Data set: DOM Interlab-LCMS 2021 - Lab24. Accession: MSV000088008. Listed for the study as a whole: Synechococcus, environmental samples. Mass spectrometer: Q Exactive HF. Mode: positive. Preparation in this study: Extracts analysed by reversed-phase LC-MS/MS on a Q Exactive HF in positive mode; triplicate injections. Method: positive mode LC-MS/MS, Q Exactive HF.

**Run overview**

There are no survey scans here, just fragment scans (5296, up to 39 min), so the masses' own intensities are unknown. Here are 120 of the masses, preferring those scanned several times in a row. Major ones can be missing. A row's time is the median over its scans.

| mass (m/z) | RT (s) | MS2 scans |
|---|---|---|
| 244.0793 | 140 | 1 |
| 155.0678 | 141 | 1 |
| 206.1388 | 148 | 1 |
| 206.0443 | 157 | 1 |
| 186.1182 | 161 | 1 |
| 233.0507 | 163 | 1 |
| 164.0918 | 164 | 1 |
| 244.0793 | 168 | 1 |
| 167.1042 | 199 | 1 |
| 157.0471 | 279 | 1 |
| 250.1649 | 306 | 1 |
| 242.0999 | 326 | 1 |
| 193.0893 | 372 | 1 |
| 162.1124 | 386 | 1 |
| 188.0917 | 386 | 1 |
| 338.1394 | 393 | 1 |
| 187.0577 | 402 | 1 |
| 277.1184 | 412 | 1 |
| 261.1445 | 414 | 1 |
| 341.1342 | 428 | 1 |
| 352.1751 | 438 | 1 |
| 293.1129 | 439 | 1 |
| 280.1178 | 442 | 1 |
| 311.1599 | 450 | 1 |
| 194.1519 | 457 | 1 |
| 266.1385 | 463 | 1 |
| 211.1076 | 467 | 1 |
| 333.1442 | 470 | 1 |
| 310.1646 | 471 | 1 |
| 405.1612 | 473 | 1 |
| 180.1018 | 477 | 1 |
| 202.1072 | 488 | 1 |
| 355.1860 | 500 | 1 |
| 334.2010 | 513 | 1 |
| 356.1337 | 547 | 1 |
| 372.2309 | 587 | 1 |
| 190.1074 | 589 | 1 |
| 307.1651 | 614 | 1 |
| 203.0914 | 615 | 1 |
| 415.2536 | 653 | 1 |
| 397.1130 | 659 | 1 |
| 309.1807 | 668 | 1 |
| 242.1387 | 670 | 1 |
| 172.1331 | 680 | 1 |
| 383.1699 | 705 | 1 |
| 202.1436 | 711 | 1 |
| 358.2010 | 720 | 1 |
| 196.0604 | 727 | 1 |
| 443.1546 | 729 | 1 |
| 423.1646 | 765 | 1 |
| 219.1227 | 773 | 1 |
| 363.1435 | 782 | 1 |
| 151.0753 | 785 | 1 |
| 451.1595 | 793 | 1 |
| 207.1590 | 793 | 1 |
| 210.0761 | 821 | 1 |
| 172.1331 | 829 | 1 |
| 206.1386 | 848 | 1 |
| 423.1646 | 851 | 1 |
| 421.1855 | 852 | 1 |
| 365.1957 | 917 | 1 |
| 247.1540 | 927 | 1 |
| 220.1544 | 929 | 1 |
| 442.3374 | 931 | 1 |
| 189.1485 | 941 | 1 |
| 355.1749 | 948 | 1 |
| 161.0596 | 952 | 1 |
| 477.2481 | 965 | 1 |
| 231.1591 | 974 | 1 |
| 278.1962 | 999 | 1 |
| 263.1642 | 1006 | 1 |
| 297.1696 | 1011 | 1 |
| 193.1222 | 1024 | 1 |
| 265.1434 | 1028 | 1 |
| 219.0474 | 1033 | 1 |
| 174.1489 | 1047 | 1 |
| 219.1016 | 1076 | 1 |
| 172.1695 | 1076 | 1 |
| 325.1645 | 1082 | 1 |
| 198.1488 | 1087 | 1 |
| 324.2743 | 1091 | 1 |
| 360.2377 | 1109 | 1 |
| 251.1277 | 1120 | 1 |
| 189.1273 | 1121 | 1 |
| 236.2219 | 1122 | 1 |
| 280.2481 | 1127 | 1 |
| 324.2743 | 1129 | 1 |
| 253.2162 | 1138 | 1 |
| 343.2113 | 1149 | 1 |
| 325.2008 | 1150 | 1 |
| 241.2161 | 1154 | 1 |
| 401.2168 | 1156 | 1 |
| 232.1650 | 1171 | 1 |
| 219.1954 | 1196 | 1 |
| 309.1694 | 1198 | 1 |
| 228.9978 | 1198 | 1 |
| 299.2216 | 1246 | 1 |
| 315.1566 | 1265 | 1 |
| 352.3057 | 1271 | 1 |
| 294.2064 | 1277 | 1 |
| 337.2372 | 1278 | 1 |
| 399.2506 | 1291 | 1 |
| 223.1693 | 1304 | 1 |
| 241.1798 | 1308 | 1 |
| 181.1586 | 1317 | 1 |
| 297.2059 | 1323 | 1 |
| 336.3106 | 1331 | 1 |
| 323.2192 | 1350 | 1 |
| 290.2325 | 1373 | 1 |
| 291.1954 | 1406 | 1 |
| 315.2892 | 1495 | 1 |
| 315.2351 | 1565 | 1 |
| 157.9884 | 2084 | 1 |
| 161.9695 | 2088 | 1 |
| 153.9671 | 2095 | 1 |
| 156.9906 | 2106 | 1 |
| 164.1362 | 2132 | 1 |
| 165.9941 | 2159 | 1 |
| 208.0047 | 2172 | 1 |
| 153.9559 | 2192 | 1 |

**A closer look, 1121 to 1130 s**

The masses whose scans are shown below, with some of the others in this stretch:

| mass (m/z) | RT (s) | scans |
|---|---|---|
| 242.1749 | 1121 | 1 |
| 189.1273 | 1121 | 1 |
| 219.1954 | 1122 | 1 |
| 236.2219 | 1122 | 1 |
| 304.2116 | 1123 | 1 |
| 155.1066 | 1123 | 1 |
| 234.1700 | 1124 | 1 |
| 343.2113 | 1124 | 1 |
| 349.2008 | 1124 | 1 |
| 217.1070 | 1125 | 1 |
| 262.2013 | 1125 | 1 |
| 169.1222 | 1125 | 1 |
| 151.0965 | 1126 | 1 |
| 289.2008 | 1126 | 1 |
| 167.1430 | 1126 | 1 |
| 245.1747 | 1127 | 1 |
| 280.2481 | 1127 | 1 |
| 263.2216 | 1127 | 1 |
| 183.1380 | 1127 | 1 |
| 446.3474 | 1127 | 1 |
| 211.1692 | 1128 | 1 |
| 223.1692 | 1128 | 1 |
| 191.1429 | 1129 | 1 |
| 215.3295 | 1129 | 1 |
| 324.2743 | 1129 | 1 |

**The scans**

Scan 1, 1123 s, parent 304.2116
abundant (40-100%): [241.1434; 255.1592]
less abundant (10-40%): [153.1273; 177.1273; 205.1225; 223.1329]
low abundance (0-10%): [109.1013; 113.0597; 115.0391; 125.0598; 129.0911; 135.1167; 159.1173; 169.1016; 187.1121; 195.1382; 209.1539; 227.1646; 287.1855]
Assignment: The ion is C15H30NO5+. Estimated probability 1.00.
Peak assignments: 255.1592: C14H23O4+; 241.1434: C13H21O4+; 227.1646: C13H23O3+ (C2H7NO2 lost); 223.1329: C13H19O3+; 209.1539: C13H21O2+; 205.1225: C13H17O2+; 195.1382: C12H19O2+; 187.1121: C13H15O+; 177.1273: C12H17O+; 159.1173: C12H15+; 153.1273: C10H17O+; 125.0598: C7H9O2+

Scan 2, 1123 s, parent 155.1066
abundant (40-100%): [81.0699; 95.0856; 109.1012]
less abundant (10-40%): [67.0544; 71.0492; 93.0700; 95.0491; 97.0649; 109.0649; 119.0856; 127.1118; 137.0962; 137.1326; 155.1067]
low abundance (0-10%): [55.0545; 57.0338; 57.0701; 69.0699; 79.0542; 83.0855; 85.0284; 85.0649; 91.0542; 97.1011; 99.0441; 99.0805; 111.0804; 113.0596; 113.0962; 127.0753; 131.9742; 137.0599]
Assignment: Likely formula C9H14O2 ([M+H]+, ion C9H15O2+). Estimated probability 0.82.
Candidates for C9H14O2 [M+H]+, with the chance of each: 5-pent-1-enyloxolan-2-one, CCCC=CC1CCC(=O)O1 (0.18); something else (0.82)
Peak assignments: 155.1067: C9H15O2+ (precursor); 137.0962: C9H13O+ (H2O lost); 127.1118: C8H15O+ (CO lost); 127.0753: C7H11O2+ (C2H4 lost); 119.0856: C9H11+ (2 H2O lost); 113.0596: C6H9O2+ (C3H6 lost); 111.0804: C7H11O+ (C2H4O lost); 109.1012: C8H13+ (CH2O2 lost); 109.0649: C7H9O+ (C2H6O lost); 99.0805: C6H11O+ (C3H4O lost); 99.0441: C5H7O2+ (C4H8 lost); 97.1011: C7H13+ (C2H2O2 lost); 97.0649: C6H9O+ (C3H6O lost); 95.0856: C7H11+ (C2H4O2 lost); 95.0491: C6H7O+ (C3H8O lost); 93.0700: C7H9+ (C2H6O2 lost); 91.0542: C7H7+; 85.0649: C5H9O+ (C4H6O lost); 83.0855: C6H11+ (C3H4O2 lost); 81.0699: C6H9+ (C3H6O2 lost); 79.0542: C6H7+ (C3H8O2 lost); 71.0492: C4H7O+ (C5H8O lost); 69.0699: C5H9+ (C4H6O2 lost); 67.0544: C5H7+ (C4H8O2 lost); 57.0701: C4H9+ (C5H6O2 lost); 57.0338: C3H5O+ (C6H10O lost); 55.0545: C4H7+

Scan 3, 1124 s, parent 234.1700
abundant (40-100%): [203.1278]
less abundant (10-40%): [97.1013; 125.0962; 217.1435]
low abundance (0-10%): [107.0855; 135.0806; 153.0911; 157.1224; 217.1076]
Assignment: The ion is C11H24NO4+. Estimated probability 1.00. Class: Fatty Acyls.
Peak assignments: 217.1435: C11H21O4+ (NH3 lost); 203.1278: C10H19O4+ (CH5N lost); 157.1224: C9H17O2+ (C2H7NO2 lost); 153.0911: C9H13O2+; 135.0806: C9H11O+; 125.0962: C8H13O+; 107.0855: C8H11+; 97.1013: C7H13+

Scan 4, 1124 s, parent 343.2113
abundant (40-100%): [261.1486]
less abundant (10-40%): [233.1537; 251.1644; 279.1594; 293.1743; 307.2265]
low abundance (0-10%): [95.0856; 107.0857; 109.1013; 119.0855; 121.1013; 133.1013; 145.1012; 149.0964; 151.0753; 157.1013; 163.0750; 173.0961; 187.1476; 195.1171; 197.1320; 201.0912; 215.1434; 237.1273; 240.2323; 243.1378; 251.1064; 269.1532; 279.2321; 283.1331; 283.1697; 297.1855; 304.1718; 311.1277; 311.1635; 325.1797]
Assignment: Likely formula C18H30O6 ([M+H]+, ion C18H31O6+). Estimated probability 0.94.
Peak assignments: 293.1743: C17H25O4+; 279.1594: C16H23O4+; 261.1486: C16H21O3+; 251.1644: C15H23O3+ (C3H8O3 lost); 243.1378: C16H19O2+; 233.1537: C15H21O2+; 215.1434: C15H19O+; 197.1320: C15H17+; 195.1171: C15H15+; 187.1476: C14H19+; 173.0961: C12H13O+; 163.0750: C10H11O2+; 157.1013: C12H13+; 151.0753: C9H11O2+; 149.0964: C10H13O+; 145.1012: C11H13+; 133.1013: C10H13+; 121.1013: C9H13+; 119.0855: C9H11+; 109.1013: C8H13+; 107.0857: C8H11+; 95.0856: C7H11+

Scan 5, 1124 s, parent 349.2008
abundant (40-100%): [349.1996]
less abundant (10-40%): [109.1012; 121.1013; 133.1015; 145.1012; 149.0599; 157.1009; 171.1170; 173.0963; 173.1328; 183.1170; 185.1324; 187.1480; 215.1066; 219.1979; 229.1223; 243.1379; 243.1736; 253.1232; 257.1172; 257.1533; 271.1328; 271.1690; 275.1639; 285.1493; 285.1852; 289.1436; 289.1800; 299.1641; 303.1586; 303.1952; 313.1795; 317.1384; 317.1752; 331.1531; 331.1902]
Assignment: The ion is C20H29O5+. Estimated probability 1.00.
Peak assignments: 349.1996: C20H29O5+ (precursor); 331.1902: C20H27O4+ (H2O lost); 317.1752: C19H25O4+ (CH4O lost); 313.1795: C20H25O3+ (2 H2O lost); 303.1952: C19H27O3+ (CH2O2 lost); 303.1586: C18H23O4+ (C2H6O lost); 299.1641: C19H23O3+; 289.1800: C18H25O3+ (C2H4O2 lost); 289.1436: C17H21O4+ (C3H8O lost); 285.1852: C19H25O2+ (CH2O2 + H2O lost); 285.1493: C18H21O3+; 275.1639: C17H23O3+ (C3H6O2 lost); 271.1690: C18H23O2+ (C2H6O3 lost); 271.1328: C17H19O3+; 257.1533: C17H21O2+ (C3H8O3 lost); 253.1232: C17H17O2+; 243.1736: C17H23O+; 243.1379: C16H19O2+; 229.1223: C15H17O2+; 215.1066: C14H15O2+; 187.1480: C14H19+; 185.1324: C14H17+; 183.1170: C14H15+; 173.1328: C13H17+; 173.0963: C12H13O+; 171.1170: C13H15+; 157.1009: C12H13+; 149.0599: C9H9O2+; 145.1012: C11H13+; 133.1015: C10H13+; 121.1013: C9H13+; 109.1012: C8H13+

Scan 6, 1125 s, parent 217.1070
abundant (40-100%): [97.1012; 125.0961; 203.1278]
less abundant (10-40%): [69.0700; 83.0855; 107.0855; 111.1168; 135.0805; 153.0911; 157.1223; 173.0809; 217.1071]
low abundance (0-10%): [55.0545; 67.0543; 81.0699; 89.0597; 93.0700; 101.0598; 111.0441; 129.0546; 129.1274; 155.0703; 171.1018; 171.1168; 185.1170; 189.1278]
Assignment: The ion is C10H17O5+. Estimated probability 0.95.
Peak assignments: 217.1071: C10H17O5+ (precursor); 173.0809: C8H13O4+ (C2H4O lost); 171.1018: C9H15O3+ (CH2O2 lost); 155.0703: C8H11O3+ (C2H6O2 lost); 153.0911: C9H13O2+ (CH2O2 + H2O lost); 135.0805: C9H11O+; 129.1274: C8H17O+ (C2O4 lost); 129.0546: C6H9O3+ (C4H8O2 lost); 125.0961: C8H13O+ (C2H4O4 lost); 111.1168: C8H15+; 111.0441: C6H7O2+; 107.0855: C8H11+; 101.0598: C5H9O2+; 97.1012: C7H13+; 93.0700: C7H9+; 89.0597: C4H9O2+; 83.0855: C6H11+; 69.0700: C5H9+; 55.0545: C4H7+

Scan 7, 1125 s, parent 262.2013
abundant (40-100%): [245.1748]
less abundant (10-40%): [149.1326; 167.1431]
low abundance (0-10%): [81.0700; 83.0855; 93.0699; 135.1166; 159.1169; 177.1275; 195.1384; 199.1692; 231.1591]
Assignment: Likely formula C13H24O4 ([M+NH4]+, ion C13H28NO4+). Estimated probability 0.95.
Candidates for C13H24O4 [M+NH4]+, with the chance of each: 12-methoxy-12-oxododecanoic acid, COC(=O)CCCCCCCCCCC(=O)O (0.27); Brassylic acid, O=C(O)CCCCCCCCCCCC(=O)O (0.11); something else (0.62)
Peak assignments: 245.1748: C13H25O4+ (NH3 lost); 231.1591: C12H23O4+ (CH5N lost); 199.1692: C12H23O2+ (CH5NO2 lost); 195.1384: C12H19O2+; 177.1275: C12H17O+; 167.1431: C11H19O+; 159.1169: C12H15+; 149.1326: C11H17+; 83.0855: C6H11+

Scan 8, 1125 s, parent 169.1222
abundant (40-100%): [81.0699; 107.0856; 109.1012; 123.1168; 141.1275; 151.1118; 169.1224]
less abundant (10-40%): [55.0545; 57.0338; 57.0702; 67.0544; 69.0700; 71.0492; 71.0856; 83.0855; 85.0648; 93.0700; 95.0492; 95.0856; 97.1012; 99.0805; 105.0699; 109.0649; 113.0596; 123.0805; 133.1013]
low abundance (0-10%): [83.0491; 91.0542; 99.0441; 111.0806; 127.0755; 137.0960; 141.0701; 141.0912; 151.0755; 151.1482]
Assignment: The ion is C10H17O2+. Estimated probability 1.00.
Peak assignments: 169.1224: C10H17O2+ (precursor); 151.1118: C10H15O+ (H2O lost); 141.1275: C9H17O+ (CO lost); 141.0912: C8H13O2+ (C2H4 lost); 137.0960: C9H13O+ (CH4O lost); 133.1013: C10H13+ (2 H2O lost); 127.0755: C7H11O2+ (C3H6 lost); 123.1168: C9H15+ (CH2O2 lost); 123.0805: C8H11O+ (C2H6O lost); 113.0596: C6H9O2+ (C4H8 lost); 111.0806: C7H11O+ (C3H6O lost); 109.1012: C8H13+ (C2H4O2 lost); 109.0649: C7H9O+ (C3H8O lost); 107.0856: C8H11+ (C2H6O2 lost); 105.0699: C8H9+; 99.0805: C6H11O+ (C4H6O lost); 99.0441: C5H7O2+ (C5H10 lost); 97.1012: C7H13+ (C3H4O2 lost); 95.0856: C7H11+ (C3H6O2 lost); 95.0492: C6H7O+ (C4H10O lost); 93.0700: C7H9+ (C3H8O2 lost); 91.0542: C7H7+; 85.0648: C5H9O+ (C5H8O lost); 83.0855: C6H11+ (C4H6O2 lost); 81.0699: C6H9+ (C4H8O2 lost); 71.0856: C5H11+ (C5H6O2 lost); 71.0492: C4H7O+ (C6H10O lost); 69.0700: C5H9+; 67.0544: C5H7+; 57.0702: C4H9+; 57.0338: C3H5O+; 55.0545: C4H7+

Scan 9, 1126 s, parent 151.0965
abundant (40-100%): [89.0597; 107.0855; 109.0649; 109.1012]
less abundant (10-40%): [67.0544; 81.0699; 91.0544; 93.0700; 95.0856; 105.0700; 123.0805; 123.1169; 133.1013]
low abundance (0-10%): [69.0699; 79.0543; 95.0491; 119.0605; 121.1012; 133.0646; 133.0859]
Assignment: Likely formula C6H14O4 ([M+H]+, ion C6H15O4+). Much of the strong signal is not assigned to this ion.

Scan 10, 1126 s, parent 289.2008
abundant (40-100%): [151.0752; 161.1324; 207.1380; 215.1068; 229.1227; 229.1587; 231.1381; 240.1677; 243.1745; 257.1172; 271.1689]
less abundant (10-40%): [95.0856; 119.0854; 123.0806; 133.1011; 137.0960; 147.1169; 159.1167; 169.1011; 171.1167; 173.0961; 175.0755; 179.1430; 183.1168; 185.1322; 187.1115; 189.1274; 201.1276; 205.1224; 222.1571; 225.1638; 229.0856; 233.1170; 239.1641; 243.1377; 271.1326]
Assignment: The ion is C15H29O5+. A better scan would help confirm this.

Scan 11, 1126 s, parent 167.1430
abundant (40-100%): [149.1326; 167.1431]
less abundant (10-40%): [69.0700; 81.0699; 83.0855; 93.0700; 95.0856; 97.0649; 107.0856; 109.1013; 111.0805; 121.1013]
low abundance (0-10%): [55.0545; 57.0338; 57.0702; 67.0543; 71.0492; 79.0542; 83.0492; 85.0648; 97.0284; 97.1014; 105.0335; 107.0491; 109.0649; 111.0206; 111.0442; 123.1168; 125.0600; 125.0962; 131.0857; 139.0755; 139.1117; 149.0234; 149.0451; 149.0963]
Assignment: The ion is C11H19O+. Estimated probability 1.00.
Peak assignments: 167.1431: C11H19O+ (precursor); 149.1326: C11H17+ (H2O lost); 139.1117: C9H15O+ (C2H4 lost); 125.0962: C8H13O+ (C3H6 lost); 123.1168: C9H15+ (C2H4O lost); 121.1013: C9H13+ (C2H6O lost); 111.0805: C7H11O+ (C4H8 lost); 109.1013: C8H13+ (C3H6O lost); 109.0649: C7H9O+ (C4H10 lost); 107.0856: C8H11+ (C3H8O lost); 97.1014: C7H13+ (C4H6O lost); 97.0649: C6H9O+ (C5H10 lost); 95.0856: C7H11+ (C4H8O lost); 93.0700: C7H9+ (C4H10O lost); 85.0648: C5H9O+ (C6H10 lost); 83.0855: C6H11+ (C5H8O lost); 83.0492: C5H7O+ (C6H12 lost); 81.0699: C6H9+ (C5H10O lost); 79.0542: C6H7+ (C5H12O lost); 71.0492: C4H7O+ (C7H12 lost); 69.0700: C5H9+ (C6H10O lost); 67.0543: C5H7+; 57.0338: C3H5O+; 55.0545: C4H7+

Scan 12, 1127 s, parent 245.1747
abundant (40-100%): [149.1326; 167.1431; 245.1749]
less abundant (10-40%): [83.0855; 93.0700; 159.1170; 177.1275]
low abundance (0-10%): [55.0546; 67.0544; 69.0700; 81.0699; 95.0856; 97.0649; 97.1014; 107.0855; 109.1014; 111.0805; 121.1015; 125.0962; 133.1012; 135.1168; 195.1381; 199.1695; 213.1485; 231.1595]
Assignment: The ion is C13H25O4+. Estimated probability 1.00.
Peak assignments: 245.1749: C13H25O4+ (precursor); 231.1595: C12H23O4+ (CH2 lost); 213.1485: C12H21O3+ (CH4O lost); 199.1695: C12H23O2+ (CH2O2 lost); 195.1381: C12H19O2+; 177.1275: C12H17O+; 167.1431: C11H19O+ (C2H6O3 lost); 159.1170: C12H15+; 149.1326: C11H17+; 135.1168: C10H15+; 121.1015: C9H13+; 111.0805: C7H11O+; 109.1014: C8H13+; 107.0855: C8H11+; 97.0649: C6H9O+; 95.0856: C7H11+; 93.0700: C7H9+; 83.0855: C6H11+; 81.0699: C6H9+; 69.0700: C5H9+; 67.0544: C5H7+

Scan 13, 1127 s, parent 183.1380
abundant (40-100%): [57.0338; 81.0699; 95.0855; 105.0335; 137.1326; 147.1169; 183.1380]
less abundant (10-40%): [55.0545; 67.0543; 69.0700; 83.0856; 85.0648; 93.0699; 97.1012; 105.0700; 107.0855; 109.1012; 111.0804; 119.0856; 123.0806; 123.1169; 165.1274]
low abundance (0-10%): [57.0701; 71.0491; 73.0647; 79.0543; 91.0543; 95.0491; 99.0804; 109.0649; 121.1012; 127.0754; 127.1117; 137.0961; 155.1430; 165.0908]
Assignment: The ion is C11H19O2+. Estimated probability 1.00.
Peak assignments: 183.1380: C11H19O2+ (precursor); 165.1274: C11H17O+ (H2O lost); 155.1430: C10H19O+ (CO lost); 147.1169: C11H15+ (2 H2O lost); 137.1326: C10H17+ (CH2O2 lost); 137.0961: C9H13O+ (C2H6O lost); 127.1117: C8H15O+ (C3H4O lost); 123.1169: C9H15+ (C2H4O2 lost); 123.0806: C8H11O+ (C3H8O lost); 121.1012: C9H13+ (C2H6O2 lost); 119.0856: C9H11+; 111.0804: C7H11O+ (C4H8O lost); 109.1012: C8H13+ (C3H6O2 lost); 109.0649: C7H9O+ (C4H10O lost); 107.0855: C8H11+ (C3H8O2 lost); 105.0700: C8H9+; 99.0804: C6H11O+ (C5H8O lost); 97.1012: C7H13+ (C4H6O2 lost); 95.0855: C7H11+ (C4H8O2 lost); 95.0491: C6H7O+ (C5H12O lost); 93.0699: C7H9+ (C4H10O2 lost); 91.0543: C7H7+; 85.0648: C5H9O+ (C6H10O lost); 83.0856: C6H11+; 81.0699: C6H9+; 79.0543: C6H7+; 71.0491: C4H7O+; 69.0700: C5H9+; 67.0543: C5H7+; 57.0701: C4H9+; 57.0338: C3H5O+; 55.0545: C4H7+

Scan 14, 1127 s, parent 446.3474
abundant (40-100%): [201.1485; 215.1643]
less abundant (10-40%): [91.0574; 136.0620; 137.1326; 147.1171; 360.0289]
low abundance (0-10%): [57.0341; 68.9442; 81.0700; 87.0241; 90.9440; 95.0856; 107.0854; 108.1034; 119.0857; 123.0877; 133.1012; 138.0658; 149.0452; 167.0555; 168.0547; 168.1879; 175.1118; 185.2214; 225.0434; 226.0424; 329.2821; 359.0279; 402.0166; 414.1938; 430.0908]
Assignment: Likely formula C12H22O3 ([2M+NH4]+, ion C24H48NO6+). Estimated probability 0.92. Class: Fatty Acyls. Another ion of the same compound would help confirm this.
Peak assignments: 215.1643: C12H23O3+; 201.1485: C11H21O3+; 175.1118: C12H15O+; 167.0555: C5H11O6+; 149.0452: C5H9O5+; 147.1171: C11H15+; 137.1326: C10H17+; 133.1012: C10H13+; 119.0857: C9H11+; 107.0854: C8H11+; 81.0700: C6H9+

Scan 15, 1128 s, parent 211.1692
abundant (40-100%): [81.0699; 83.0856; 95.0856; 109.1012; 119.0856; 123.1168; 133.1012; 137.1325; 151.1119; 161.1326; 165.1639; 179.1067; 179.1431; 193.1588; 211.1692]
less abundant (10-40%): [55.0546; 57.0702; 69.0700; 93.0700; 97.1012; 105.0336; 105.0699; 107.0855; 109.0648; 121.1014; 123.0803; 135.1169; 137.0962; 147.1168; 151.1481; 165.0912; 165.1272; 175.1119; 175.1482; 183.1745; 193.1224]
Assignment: The ion is C13H23O2+. Estimated probability 1.00.
Peak assignments: 211.1692: C13H23O2+ (precursor); 193.1588: C13H21O+ (H2O lost); 183.1745: C12H23O+ (CO lost); 179.1431: C12H19O+ (CH4O lost); 175.1482: C13H19+ (2 H2O lost); 165.1639: C12H21+ (CH2O2 lost); 165.1272: C11H17O+ (C2H6O lost); 161.1326: C12H17+; 151.1481: C11H19+ (C2H4O2 lost); 151.1119: C10H15O+ (C3H8O lost); 147.1168: C11H15+; 137.1325: C10H17+ (C3H6O2 lost); 137.0962: C9H13O+ (C4H10O lost); 135.1169: C10H15+ (C3H8O2 lost); 133.1012: C10H13+; 123.1168: C9H15+ (C4H8O2 lost); 123.0803: C8H11O+ (C5H12O lost); 121.1014: C9H13+ (C4H10O2 lost); 109.1012: C8H13+; 109.0648: C7H9O+; 107.0855: C8H11+; 105.0699: C8H9+; 97.1012: C7H13+; 95.0856: C7H11+; 93.0700: C7H9+; 83.0856: C6H11+; 81.0699: C6H9+; 69.0700: C5H9+; 57.0702: C4H9+; 55.0546: C4H7+

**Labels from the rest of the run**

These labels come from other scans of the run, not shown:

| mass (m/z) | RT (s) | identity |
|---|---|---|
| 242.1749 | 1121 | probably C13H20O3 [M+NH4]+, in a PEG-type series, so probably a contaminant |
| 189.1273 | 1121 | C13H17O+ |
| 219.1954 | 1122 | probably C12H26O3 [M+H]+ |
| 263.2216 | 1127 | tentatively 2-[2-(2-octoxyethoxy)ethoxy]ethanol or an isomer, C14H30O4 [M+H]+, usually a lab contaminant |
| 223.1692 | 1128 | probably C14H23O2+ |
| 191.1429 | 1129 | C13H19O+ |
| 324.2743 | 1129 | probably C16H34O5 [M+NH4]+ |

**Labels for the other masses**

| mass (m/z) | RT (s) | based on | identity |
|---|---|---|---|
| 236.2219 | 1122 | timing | probably [M+NH4]+ of the molecule that gives 219.1954 (C12H26O3) |
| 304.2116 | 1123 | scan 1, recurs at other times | C15H30NO5+ (perhaps background, or a peak's tail) |
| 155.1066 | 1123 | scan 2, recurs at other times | probably C9H14O2 [M+H]+ (perhaps background, or a peak's tail) |
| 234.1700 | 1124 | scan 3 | C11H24NO4+ |
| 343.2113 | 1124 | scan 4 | probably C18H30O6 [M+H]+ |
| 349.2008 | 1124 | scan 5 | C20H29O5+ |
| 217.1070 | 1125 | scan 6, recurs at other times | C10H17O5+ (perhaps background, or a peak's tail) |
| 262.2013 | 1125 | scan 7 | probably C13H24O4 [M+NH4]+ |
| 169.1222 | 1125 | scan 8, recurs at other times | C10H17O2+ (perhaps background, or a peak's tail) |
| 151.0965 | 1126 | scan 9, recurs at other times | probably C6H14O4 [M+H]+ (the spectrum may be mixed) (perhaps background, or a peak's tail) |
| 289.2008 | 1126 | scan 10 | probably C15H29O5+ |
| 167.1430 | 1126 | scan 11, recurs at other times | C11H19O+ (perhaps background, or a peak's tail) |
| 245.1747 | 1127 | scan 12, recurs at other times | C13H25O4+ (perhaps background, or a peak's tail) |
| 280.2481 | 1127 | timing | probably [M+NH4]+ of the molecule that gives 263.2216 (tentatively 2-[2-(2-octoxyethoxy)ethoxy]ethanol or an isomer), usually a lab contaminant |
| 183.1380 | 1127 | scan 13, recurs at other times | C11H19O2+ (perhaps background, or a peak's tail) |
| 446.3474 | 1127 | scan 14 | probably C12H22O3 [2M+NH4]+ |
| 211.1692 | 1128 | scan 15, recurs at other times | C13H23O2+ (perhaps background, or a peak's tail) |
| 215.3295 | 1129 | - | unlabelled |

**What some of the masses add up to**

- At 1122 s, 2 masses probably come from one molecule, C12H26O3: 219.1954 [M+H]+ and 236.2219 [M+NH4]+.
- At 1127 s, 2 masses probably come from one molecule, tentatively 2-[2-(2-octoxyethoxy)ethoxy]ethanol or an isomer (C14H30O4), usually a lab contaminant: 263.2216 [M+H]+ and 280.2481 [M+NH4]+.